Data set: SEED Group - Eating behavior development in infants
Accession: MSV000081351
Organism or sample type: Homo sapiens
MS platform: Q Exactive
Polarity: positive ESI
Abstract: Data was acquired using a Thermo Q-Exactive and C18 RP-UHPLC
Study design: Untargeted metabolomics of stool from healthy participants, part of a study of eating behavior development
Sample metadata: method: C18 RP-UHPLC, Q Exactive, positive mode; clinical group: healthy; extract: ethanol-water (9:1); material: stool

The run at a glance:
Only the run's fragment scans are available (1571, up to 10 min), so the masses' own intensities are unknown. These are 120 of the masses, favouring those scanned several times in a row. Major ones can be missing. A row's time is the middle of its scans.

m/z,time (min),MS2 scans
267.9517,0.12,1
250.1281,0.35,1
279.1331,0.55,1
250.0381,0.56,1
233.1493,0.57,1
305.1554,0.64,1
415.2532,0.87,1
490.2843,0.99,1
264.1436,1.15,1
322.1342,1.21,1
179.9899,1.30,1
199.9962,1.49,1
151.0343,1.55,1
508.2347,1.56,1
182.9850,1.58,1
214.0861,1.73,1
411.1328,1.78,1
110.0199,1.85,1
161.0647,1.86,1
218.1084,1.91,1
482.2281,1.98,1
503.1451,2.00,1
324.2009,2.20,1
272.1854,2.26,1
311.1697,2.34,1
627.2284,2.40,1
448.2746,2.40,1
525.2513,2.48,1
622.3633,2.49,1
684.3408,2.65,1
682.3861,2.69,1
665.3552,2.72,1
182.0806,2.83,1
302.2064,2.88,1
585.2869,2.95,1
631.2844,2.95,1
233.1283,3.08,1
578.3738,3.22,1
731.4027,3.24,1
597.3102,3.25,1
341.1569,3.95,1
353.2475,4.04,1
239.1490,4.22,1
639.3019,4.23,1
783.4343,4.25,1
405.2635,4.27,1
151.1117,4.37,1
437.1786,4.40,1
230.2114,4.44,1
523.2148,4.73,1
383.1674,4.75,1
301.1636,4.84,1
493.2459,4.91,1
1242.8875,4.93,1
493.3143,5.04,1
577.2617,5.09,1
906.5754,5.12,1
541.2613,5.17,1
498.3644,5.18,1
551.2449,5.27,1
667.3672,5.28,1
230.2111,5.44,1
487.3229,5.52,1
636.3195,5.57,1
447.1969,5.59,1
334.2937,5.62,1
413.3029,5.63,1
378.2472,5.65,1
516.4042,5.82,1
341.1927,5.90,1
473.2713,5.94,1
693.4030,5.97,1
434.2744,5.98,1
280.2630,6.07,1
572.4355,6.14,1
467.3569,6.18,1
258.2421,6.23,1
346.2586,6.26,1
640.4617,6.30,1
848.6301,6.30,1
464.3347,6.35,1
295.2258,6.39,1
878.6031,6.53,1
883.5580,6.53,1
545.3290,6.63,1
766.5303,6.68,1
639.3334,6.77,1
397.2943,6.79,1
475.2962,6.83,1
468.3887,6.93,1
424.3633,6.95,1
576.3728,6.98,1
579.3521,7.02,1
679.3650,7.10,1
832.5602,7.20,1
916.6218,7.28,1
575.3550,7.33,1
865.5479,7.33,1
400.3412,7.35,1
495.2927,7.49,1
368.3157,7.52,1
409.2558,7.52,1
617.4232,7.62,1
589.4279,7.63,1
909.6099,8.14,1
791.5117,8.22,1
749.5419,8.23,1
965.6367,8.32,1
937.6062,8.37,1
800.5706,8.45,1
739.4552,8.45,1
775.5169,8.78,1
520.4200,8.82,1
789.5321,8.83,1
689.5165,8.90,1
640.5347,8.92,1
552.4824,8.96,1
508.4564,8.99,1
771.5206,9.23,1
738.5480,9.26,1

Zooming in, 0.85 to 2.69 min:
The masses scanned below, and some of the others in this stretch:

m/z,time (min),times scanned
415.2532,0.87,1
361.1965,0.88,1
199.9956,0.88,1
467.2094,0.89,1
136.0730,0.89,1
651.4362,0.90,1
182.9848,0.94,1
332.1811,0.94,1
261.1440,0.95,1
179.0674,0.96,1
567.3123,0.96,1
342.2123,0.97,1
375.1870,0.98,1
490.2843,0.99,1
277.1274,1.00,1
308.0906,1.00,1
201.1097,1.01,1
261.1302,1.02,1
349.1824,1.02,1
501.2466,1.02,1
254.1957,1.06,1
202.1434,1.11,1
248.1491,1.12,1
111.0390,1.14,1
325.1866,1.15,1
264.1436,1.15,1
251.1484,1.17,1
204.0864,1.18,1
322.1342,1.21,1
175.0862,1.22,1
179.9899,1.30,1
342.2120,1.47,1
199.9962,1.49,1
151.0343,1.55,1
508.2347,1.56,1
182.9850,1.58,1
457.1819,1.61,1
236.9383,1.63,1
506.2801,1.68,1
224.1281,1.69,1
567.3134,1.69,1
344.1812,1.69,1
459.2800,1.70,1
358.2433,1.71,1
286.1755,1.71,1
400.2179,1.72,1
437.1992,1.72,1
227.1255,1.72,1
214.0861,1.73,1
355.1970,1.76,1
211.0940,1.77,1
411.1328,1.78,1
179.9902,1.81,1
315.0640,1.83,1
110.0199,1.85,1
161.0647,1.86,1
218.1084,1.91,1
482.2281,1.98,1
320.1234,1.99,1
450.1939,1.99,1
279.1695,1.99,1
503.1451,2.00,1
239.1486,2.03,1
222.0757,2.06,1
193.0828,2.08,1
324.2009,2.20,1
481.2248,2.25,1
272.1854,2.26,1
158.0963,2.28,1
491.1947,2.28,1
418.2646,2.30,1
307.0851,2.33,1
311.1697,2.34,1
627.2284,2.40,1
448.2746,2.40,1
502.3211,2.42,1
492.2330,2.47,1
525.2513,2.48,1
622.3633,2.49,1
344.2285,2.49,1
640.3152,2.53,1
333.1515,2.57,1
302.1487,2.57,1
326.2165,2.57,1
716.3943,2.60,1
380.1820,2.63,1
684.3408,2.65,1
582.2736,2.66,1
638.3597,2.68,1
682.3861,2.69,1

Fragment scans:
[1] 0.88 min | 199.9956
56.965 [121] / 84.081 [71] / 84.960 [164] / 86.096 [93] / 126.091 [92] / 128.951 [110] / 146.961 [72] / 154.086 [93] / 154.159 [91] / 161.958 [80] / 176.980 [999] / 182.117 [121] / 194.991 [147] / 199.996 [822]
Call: Reads as inorganic or metal-containing ion.

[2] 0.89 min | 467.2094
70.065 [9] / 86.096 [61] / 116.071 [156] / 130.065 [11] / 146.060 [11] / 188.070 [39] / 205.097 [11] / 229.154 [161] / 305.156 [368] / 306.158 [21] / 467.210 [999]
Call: Mass differences fit C6H10O5 to 305.156. Small ions: 116.071 C5H10NO2+, 86.096 C5H12N+. Often a marker: 86.096 (leucine or isoleucine immonium); isomers are possible. Formula candidates: C25H31N4O3S+, score 0.09.

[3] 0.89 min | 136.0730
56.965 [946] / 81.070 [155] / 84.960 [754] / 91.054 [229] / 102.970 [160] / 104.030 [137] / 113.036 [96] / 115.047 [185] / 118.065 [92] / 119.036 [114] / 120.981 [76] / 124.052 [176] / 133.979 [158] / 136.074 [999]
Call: The ion is C6H11NNaO+. This ion alone may not settle the call. Some main peaks are unassigned, so the spectrum may be mixed.

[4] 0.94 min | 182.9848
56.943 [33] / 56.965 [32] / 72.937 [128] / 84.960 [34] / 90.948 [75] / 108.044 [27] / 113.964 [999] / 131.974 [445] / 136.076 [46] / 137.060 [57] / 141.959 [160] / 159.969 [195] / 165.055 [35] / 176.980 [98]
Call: Reads as inorganic or metal-containing ion.

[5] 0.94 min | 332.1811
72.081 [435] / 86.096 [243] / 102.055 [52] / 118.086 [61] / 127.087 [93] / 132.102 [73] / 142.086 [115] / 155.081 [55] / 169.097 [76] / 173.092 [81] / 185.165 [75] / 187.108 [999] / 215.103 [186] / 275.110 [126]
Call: [M+H]+ of C14H25N3O6; a weak lead is Asp-Val-Val, CC(C)C(NC(=O)C(NC(=O)C(N)CC(=O)O)C(C)C)C(=O)O or something close to it.
Fragment ions:
  275.110: C10H17N3O6+•
  215.103: C9H15N2O4+
  187.108: C8H15N2O3+
  185.165: C10H21N2O+
  173.092: C7H13N2O3+
  169.097: C8H13N2O2+
  155.081: C7H11N2O2+
  142.086: C7H12NO2+
  132.102: C6H14NO2+
  127.087: C6H11N2O+
  118.086: C5H12NO2+
  102.055: C4H8NO2+
  86.096: C5H12N+
  72.081: C4H10N+

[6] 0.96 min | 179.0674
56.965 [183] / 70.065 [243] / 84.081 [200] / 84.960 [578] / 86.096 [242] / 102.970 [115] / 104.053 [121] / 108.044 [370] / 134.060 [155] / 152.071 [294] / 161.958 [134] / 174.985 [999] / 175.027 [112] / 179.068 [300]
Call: Small ions: 108.044 C6H6NO+.

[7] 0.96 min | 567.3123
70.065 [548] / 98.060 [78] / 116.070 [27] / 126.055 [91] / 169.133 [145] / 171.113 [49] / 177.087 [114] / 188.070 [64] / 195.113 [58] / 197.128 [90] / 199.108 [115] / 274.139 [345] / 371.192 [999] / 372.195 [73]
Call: Small ions: 169.133 C9H17N2O+, 70.065 C4H8N+. Often a marker: 70.065 (proline immonium); isomers are possible.

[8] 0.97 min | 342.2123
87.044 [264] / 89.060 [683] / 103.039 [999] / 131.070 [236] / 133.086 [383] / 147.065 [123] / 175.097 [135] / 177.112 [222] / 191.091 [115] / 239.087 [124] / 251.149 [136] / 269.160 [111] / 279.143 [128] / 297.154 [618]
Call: [M+NH4]+ of C14H28O8; a weak lead is CCOC(=O)COCCOCCOCCOCCOCCO or something close to it.
Chance of each structure for C14H28O8 [M+NH4]+:
  CCOC(=O)COCCOCCOCCOCCOCCO 42%
  none of these 58%
Fragment ions:
  297.154: C12H25O8+ loss of C2H7N
  279.143: C12H23O7+
  269.160: C11H25O7+ loss of C3H7NO
  251.149: C11H23O6+ loss of C3H9NO2
  177.112: C8H17O4+
  175.097: C8H15O4+
  147.065: C6H11O4+
  131.070: C6H11O3+
  103.039: C4H7O3+
  89.060: C4H9O2+
  87.044: C4H7O2+

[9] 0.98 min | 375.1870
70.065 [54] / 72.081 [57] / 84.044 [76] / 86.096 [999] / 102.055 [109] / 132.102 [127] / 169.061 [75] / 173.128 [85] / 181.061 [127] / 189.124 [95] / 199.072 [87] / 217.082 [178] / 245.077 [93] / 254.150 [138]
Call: Likely formula C15H26N4O7 ([M+H]+, ion C15H27N4O7+).
Fragment ions:
  254.150: C12H20N3O3+
  245.077: C9H13N2O6+
  217.082: C8H13N2O5+
  199.072: C8H11N2O4+
  189.124: C8H17N2O3+
  181.061: C8H9N2O3+
  173.128: C8H17N2O2+
  169.061: C7H9N2O3+
  132.102: C6H14NO2+
  102.055: C4H8NO2+
  86.096: C5H12N+
  84.044: C4H6NO+
  72.081: C4H10N+
  70.065: C4H8N+

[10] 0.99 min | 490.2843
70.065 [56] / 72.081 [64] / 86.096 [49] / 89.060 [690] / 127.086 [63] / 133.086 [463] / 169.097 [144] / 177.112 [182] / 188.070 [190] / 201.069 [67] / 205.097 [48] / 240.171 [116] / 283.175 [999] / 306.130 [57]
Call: Small ions: 169.097 C8H13N2O2+, 127.086 C6H11N2O+, 89.060 C4H9O2+, 72.081 C4H10N+, 70.065 C4H8N+. Often a marker: 89.060 (polyethylene glycol unit); isomers are possible.

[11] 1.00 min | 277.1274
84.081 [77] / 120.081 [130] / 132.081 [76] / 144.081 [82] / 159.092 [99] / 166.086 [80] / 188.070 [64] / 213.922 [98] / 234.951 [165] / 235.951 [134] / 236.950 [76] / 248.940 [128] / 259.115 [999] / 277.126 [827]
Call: Small ions: 144.081 C10H10N+, 132.081 C9H10N+, 120.081 C8H10N+, 84.081 C5H10N+.

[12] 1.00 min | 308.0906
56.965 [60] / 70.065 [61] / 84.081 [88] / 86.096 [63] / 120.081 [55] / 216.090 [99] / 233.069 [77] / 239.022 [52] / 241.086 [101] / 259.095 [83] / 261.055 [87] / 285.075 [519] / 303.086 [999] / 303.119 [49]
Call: Small ions: 120.081 C8H10N+, 86.096 C5H12N+, 84.081 C5H10N+, 70.065 C4H8N+.

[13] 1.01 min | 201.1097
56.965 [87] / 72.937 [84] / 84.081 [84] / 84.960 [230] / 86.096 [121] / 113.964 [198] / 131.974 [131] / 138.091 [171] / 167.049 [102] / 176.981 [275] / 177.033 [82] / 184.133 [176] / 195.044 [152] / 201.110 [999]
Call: Small ions: 84.081 C5H10N+. Often a marker: 84.081 (lysine or pipecolate immonium); isomers are possible.

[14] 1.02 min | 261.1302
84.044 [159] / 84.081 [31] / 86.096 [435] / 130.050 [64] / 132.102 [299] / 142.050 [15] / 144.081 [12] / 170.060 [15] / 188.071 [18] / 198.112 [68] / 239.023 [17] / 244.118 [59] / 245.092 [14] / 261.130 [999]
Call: Small ions: 132.102 C6H14NO2+, 86.096 C5H12N+, 84.081 C5H10N+, 84.044 C4H6NO+. Often a marker: 86.096 (leucine or isoleucine immonium), 84.044 (glutamate or glutamine fragment); isomers are possible.

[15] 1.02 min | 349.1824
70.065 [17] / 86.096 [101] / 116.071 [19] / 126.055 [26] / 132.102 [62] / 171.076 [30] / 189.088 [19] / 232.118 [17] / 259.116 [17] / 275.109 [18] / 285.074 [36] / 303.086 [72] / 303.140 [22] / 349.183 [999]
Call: Mass differences fit C2H6O to 303.140. Small ions: 171.076 C7H11N2O3+, 132.102 C6H14NO2+, 126.055 C6H8NO2+, 116.071 C5H10NO2+, 86.096 C5H12N+, 70.065 C4H8N+. Often a marker: 86.096 (leucine or isoleucine immonium), 70.065 (proline immonium); isomers are possible.

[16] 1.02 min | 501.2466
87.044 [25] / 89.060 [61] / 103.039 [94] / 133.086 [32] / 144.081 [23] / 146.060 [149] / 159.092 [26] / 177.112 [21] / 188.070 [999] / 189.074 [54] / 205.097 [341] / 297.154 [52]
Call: Small ions: 103.039 C4H7O3+, 89.060 C4H9O2+.

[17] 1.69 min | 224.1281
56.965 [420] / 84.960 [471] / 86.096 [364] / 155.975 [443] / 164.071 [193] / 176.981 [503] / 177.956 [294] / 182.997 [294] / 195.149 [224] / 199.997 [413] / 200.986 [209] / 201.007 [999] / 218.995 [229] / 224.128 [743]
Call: Best ion formula, uncertain: C12H18NO3+. A better scan would help confirm this. Some main peaks are unassigned, so the spectrum may be mixed.

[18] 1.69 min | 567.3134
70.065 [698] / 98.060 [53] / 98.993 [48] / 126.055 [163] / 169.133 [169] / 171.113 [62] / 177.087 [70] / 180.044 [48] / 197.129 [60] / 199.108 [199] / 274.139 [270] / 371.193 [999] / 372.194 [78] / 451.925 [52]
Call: Best ion formula, uncertain: C26H43N6O8+. This ion alone may not settle the call.
Fragment ions:
  274.139: C11H20N3O5+
  199.108: C9H15N2O3+
  197.129: C10H17N2O2+
  171.113: C8H15N2O2+
  169.133: C9H17N2O+
  126.055: C6H8NO2+
  98.060: C5H8NO+
  70.065: C4H8N+

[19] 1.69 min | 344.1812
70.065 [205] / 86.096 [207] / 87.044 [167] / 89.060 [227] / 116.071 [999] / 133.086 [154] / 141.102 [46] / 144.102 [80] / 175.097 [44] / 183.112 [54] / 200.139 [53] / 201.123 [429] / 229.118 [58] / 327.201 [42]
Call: Likely formula C15H25N3O6 ([M+H]+, ion C15H26N3O6+). Likely class: Carboxylic acids and derivatives.
Chance of each structure for C15H25N3O6 [M+H]+:
  Asp-Leu-Pro, CC(C)CC(NC(=O)C(N)CC(=O)O)C(=O)N1CCCC1C(=O)O 6%
  Asp-Ile-Pro, CCC(C)C(NC(=O)C(N)CC(=O)O)C(=O)N1CCCC1C(=O)O 5%
  none of these 89%
Fragment ions:
  229.118: C10H17N2O4+
  201.123: C9H17N2O3+
  200.139: C9H18N3O2+
  183.112: C9H15N2O2+
  175.097: C8H15O4+
  144.102: C7H14NO2+
  141.102: C7H13N2O+
  116.071: C5H10NO2+
  89.060: C4H9O2+
  87.044: C4H7O2+
  86.096: C5H12N+
  70.065: C4H8N+

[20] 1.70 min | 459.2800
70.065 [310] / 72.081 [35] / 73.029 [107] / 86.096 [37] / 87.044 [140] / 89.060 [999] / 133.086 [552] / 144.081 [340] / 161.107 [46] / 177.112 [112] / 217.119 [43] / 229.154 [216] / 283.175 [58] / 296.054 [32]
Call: Small ions: 144.081 C10H10N+, 89.060 C4H9O2+, 87.044 C4H7O2+, 73.029 C3H5O2+, 70.065 C4H8N+. Often a marker: 89.060 (polyethylene glycol unit), 70.065 (proline immonium); isomers are possible. Formula candidates: C21H39N4O7+, score 0.16.

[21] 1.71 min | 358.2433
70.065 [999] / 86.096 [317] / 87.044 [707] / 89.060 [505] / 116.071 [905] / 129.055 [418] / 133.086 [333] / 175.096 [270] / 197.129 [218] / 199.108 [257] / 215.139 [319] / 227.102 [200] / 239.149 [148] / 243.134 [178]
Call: Small ions: 129.055 C6H9O3+, 116.071 C5H10NO2+, 89.060 C4H9O2+, 87.044 C4H7O2+, 86.096 C5H12N+, 70.065 C4H8N+. Often a marker: 89.060 (polyethylene glycol unit), 86.096 (leucine or isoleucine immonium), 70.065 (proline immonium); isomers are possible.

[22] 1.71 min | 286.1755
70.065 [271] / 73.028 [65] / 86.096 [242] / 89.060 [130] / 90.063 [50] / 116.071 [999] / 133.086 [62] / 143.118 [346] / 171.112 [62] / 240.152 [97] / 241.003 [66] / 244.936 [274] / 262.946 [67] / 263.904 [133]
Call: [M+H]+ of C13H23N3O4; a weak lead is Gly-Ile-Pro, CCC(C)C(NC(=O)CN)C(=O)N1CCCC1C(=O)O or something close to it. Likely class: Carboxylic acids and derivatives.
Chance of each structure for C13H23N3O4 [M+H]+:
  Gly-Ile-Pro, CCC(C)C(NC(=O)CN)C(=O)N1CCCC1C(=O)O 42%
  none of these 58%
Fragment ions:
  171.112: C8H15N2O2+
  143.118: C7H15N2O+
  116.071: C5H10NO2+
  89.060: C4H9O2+
  86.096: C5H12N+
  73.028: C3H5O2+
  70.065: C4H8N+

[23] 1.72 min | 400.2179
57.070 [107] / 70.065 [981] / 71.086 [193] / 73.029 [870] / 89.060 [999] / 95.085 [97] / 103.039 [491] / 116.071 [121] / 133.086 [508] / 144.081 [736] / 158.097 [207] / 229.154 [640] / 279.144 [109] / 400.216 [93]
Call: Best ion formula, uncertain: C16H34NO10+. A better scan would help confirm this.
Fragment ions:
  400.216: precursor
  279.144: C12H23O7+
  158.097: C11H12N+
  103.039: C4H7O3+
  95.085: C7H11+
  89.060: C4H9O2+
  73.029: C3H5O2+
  71.086: C5H11+
  57.070: C4H9+

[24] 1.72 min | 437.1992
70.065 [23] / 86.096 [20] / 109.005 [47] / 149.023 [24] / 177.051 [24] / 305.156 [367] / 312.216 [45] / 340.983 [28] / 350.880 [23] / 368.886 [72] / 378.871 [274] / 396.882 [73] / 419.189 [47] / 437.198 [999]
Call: Best ion formula, uncertain: C18H30N4NaO7+. This ion alone may not settle the call.
Fragment ions:
  437.198: precursor
  419.189: C18H28N4NaO6+ loss of H2O
  312.216: C17H30NO4+
  305.156: C12H26NaO7+
  177.051: C5H9N2O5+
  149.023: C8H5O3+
  86.096: C5H12N+
  70.065: C4H8N+

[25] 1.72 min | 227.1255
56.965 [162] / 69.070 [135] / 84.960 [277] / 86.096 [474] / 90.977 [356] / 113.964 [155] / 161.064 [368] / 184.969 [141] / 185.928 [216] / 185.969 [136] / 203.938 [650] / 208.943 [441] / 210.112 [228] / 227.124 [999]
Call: Small ions: 86.096 C5H12N+, 69.070 C5H9+. Often a marker: 86.096 (leucine or isoleucine immonium); isomers are possible.

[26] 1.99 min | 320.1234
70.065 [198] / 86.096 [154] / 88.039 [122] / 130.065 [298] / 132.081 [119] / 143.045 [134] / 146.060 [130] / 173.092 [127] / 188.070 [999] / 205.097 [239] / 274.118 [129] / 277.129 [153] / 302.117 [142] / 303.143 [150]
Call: Likely aspartyltryptophan, NC(CC(=O)O)C(=O)NC(Cc1c[nH]c2ccccc12)C(=O)O or a close isomer (C15H17N3O5, [M+H]+). Likely class: Carboxylic acids and derivatives.
Fragment ions:
  274.118: C14H16N3O3+ loss of CH2O2
  205.097: C11H13N2O2+
  188.070: C11H10NO2+
  173.092: C7H13N2O3+
  146.060: C9H8NO+
  143.045: C5H7N2O3+
  132.081: C9H10N+
  130.065: C9H8N+
  88.039: C3H6NO2+
  86.096: C5H12N+
  70.065: C4H8N+

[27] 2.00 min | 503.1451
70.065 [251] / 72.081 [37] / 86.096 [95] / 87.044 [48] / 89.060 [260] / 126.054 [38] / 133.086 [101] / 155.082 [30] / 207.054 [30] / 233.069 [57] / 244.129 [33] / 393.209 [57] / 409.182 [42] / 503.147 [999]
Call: Small ions: 155.082 C7H11N2O2+, 89.060 C4H9O2+, 87.044 C4H7O2+, 86.096 C5H12N+, 72.081 C4H10N+, 70.065 C4H8N+. Often a marker: 89.060 (polyethylene glycol unit), 86.096 (leucine or isoleucine immonium), 70.065 (proline immonium); isomers are possible.

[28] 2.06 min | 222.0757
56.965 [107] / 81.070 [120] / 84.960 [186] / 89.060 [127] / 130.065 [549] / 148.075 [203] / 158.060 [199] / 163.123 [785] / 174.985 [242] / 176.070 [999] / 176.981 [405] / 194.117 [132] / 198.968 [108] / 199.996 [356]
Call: The ion is C11H12NO4+. A better scan would help confirm this.

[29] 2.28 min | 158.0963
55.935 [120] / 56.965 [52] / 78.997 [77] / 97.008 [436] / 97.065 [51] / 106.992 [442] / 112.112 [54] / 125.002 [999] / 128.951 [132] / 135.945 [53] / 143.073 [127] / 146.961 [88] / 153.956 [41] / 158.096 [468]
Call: The ion is C11H12N+. Possibly formed in the source. Some main peaks are unassigned, so the spectrum may be mixed.

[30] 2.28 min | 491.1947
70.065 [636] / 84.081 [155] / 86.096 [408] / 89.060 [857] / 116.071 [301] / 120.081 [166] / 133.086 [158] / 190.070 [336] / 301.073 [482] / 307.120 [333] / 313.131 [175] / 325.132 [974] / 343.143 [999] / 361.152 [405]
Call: Small ions: 120.081 C8H10N+, 116.071 C5H10NO2+, 89.060 C4H9O2+, 86.096 C5H12N+, 84.081 C5H10N+, 70.065 C4H8N+. Often a marker: 120.081 (phenylalanine immonium), 89.060 (polyethylene glycol unit), 86.096 (leucine or isoleucine immonium); isomers are possible.

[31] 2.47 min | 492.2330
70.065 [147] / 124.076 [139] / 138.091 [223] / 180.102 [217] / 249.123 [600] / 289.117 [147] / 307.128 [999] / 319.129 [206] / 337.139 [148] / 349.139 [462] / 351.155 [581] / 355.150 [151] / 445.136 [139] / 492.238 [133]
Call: Small ions: 138.091 C8H12NO+, 124.076 C7H10NO+, 70.065 C4H8N+. Formula candidates: C24H34N3O8+, score 0.41.

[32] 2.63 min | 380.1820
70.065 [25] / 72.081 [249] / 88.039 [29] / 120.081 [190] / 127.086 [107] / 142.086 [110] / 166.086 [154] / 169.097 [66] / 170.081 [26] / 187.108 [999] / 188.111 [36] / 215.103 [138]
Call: [M+H]+ of C18H25N3O6; a weak lead is Asp-Val-Phe, CC(C)C(NC(=O)C(N)CC(=O)O)C(=O)NC(Cc1ccccc1)C(=O)O or something close to it. Likely class: Polypeptides.
Fragment ions:
  215.103: C9H15N2O4+
  187.108: C8H15N2O3+
  169.097: C8H13N2O2+
  166.086: C9H12NO2+
  142.086: C7H12NO2+
  127.086: C6H11N2O+
  120.081: C8H10N+
  72.081: C4H10N+

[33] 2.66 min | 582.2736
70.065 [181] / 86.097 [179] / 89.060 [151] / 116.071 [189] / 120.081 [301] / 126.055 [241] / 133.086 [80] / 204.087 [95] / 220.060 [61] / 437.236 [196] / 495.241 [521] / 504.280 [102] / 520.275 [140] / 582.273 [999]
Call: Best ion formula, uncertain: C30H40N5O5S+.
Fragment ions:
  582.273: precursor
  520.275: C29H38N5O2S+ loss of CH2O3
  504.280: C29H38N5OS+ loss of CH2O4
  220.060: C11H10NO4+
  126.055: C6H8NO2+
  120.081: C8H10N+
  116.071: C5H10NO2+
  86.097: C5H12N+
  70.065: C4H8N+

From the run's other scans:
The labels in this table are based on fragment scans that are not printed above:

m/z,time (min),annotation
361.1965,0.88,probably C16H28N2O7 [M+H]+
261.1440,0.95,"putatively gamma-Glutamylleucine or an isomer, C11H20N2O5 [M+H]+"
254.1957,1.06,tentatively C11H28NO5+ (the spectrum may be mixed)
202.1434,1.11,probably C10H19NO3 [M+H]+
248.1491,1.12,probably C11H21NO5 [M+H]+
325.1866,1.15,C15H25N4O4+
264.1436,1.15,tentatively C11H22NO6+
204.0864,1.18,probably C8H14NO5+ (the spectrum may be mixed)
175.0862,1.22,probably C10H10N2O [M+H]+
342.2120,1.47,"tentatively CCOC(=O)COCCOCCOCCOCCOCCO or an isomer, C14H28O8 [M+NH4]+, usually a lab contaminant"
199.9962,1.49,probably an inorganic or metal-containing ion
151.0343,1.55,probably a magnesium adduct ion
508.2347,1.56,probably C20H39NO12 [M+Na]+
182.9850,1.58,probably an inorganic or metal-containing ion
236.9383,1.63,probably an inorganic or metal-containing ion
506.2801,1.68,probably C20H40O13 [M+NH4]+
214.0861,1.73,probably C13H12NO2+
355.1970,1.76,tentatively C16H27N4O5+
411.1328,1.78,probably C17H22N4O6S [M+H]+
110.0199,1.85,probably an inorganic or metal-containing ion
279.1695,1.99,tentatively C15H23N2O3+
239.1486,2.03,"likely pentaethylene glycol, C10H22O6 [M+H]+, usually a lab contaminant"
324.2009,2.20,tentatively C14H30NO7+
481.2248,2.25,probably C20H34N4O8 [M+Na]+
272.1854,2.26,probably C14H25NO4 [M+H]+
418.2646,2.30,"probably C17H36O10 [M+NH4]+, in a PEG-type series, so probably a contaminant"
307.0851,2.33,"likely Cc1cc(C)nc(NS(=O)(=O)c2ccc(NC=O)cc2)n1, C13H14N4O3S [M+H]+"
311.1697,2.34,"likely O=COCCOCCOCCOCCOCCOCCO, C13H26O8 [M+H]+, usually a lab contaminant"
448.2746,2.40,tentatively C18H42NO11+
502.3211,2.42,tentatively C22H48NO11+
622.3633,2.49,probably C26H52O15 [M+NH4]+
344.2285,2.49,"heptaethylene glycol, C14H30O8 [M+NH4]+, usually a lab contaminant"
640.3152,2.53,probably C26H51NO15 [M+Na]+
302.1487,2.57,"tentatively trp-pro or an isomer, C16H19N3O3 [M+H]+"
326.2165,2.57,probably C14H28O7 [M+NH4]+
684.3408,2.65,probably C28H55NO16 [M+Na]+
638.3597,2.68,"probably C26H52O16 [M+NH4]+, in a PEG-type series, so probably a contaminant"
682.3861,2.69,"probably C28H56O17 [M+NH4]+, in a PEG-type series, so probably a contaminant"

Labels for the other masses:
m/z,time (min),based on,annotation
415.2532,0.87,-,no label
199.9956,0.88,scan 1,probably an inorganic or metal-containing ion
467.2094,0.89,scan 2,no label
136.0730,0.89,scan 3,probably C6H11NNaO+ (the spectrum may be mixed)
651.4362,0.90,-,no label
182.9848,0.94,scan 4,probably an inorganic or metal-containing ion
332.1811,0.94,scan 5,"tentatively Asp-Val-Val or an isomer, C14H25N3O6 [M+H]+"
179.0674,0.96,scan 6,no label
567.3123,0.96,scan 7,no label
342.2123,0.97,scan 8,"tentatively CCOC(=O)COCCOCCOCCOCCOCCO or an isomer, C14H28O8 [M+NH4]+, usually a lab contaminant"
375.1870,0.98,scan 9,probably C15H26N4O7 [M+H]+
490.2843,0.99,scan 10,no label
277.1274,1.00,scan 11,no label
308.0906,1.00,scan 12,no label
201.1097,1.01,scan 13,no label
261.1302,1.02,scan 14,no label
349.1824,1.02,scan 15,no label
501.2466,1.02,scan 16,no label
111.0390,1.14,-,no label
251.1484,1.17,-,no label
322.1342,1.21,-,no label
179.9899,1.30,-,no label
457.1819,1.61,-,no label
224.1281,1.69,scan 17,tentatively C12H18NO3+ (the spectrum may be mixed)
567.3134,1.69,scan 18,tentatively C26H43N6O8+
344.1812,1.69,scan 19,probably C15H25N3O6 [M+H]+
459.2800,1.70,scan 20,no label
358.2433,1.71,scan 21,no label
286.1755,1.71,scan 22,"tentatively Gly-Ile-Pro or an isomer, C13H23N3O4 [M+H]+"
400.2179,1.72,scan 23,tentatively C16H34NO10+
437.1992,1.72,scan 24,tentatively C18H30N4NaO7+
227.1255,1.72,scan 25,no label
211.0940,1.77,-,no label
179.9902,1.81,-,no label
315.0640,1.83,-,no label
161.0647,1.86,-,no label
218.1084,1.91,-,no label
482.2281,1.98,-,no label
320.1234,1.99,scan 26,"likely aspartyltryptophan or an isomer, C15H17N3O5 [M+H]+"
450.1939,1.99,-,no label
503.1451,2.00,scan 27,no label
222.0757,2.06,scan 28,probably C11H12NO4+
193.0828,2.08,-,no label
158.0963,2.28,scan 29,probably C11H12N+ (the spectrum may be mixed)
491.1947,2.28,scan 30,no label
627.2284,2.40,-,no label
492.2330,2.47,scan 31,no label
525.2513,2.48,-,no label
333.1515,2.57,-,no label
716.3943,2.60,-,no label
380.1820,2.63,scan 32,"tentatively Asp-Val-Phe or an isomer, C18H25N3O6 [M+H]+"
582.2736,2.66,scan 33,tentatively C30H40N5O5S+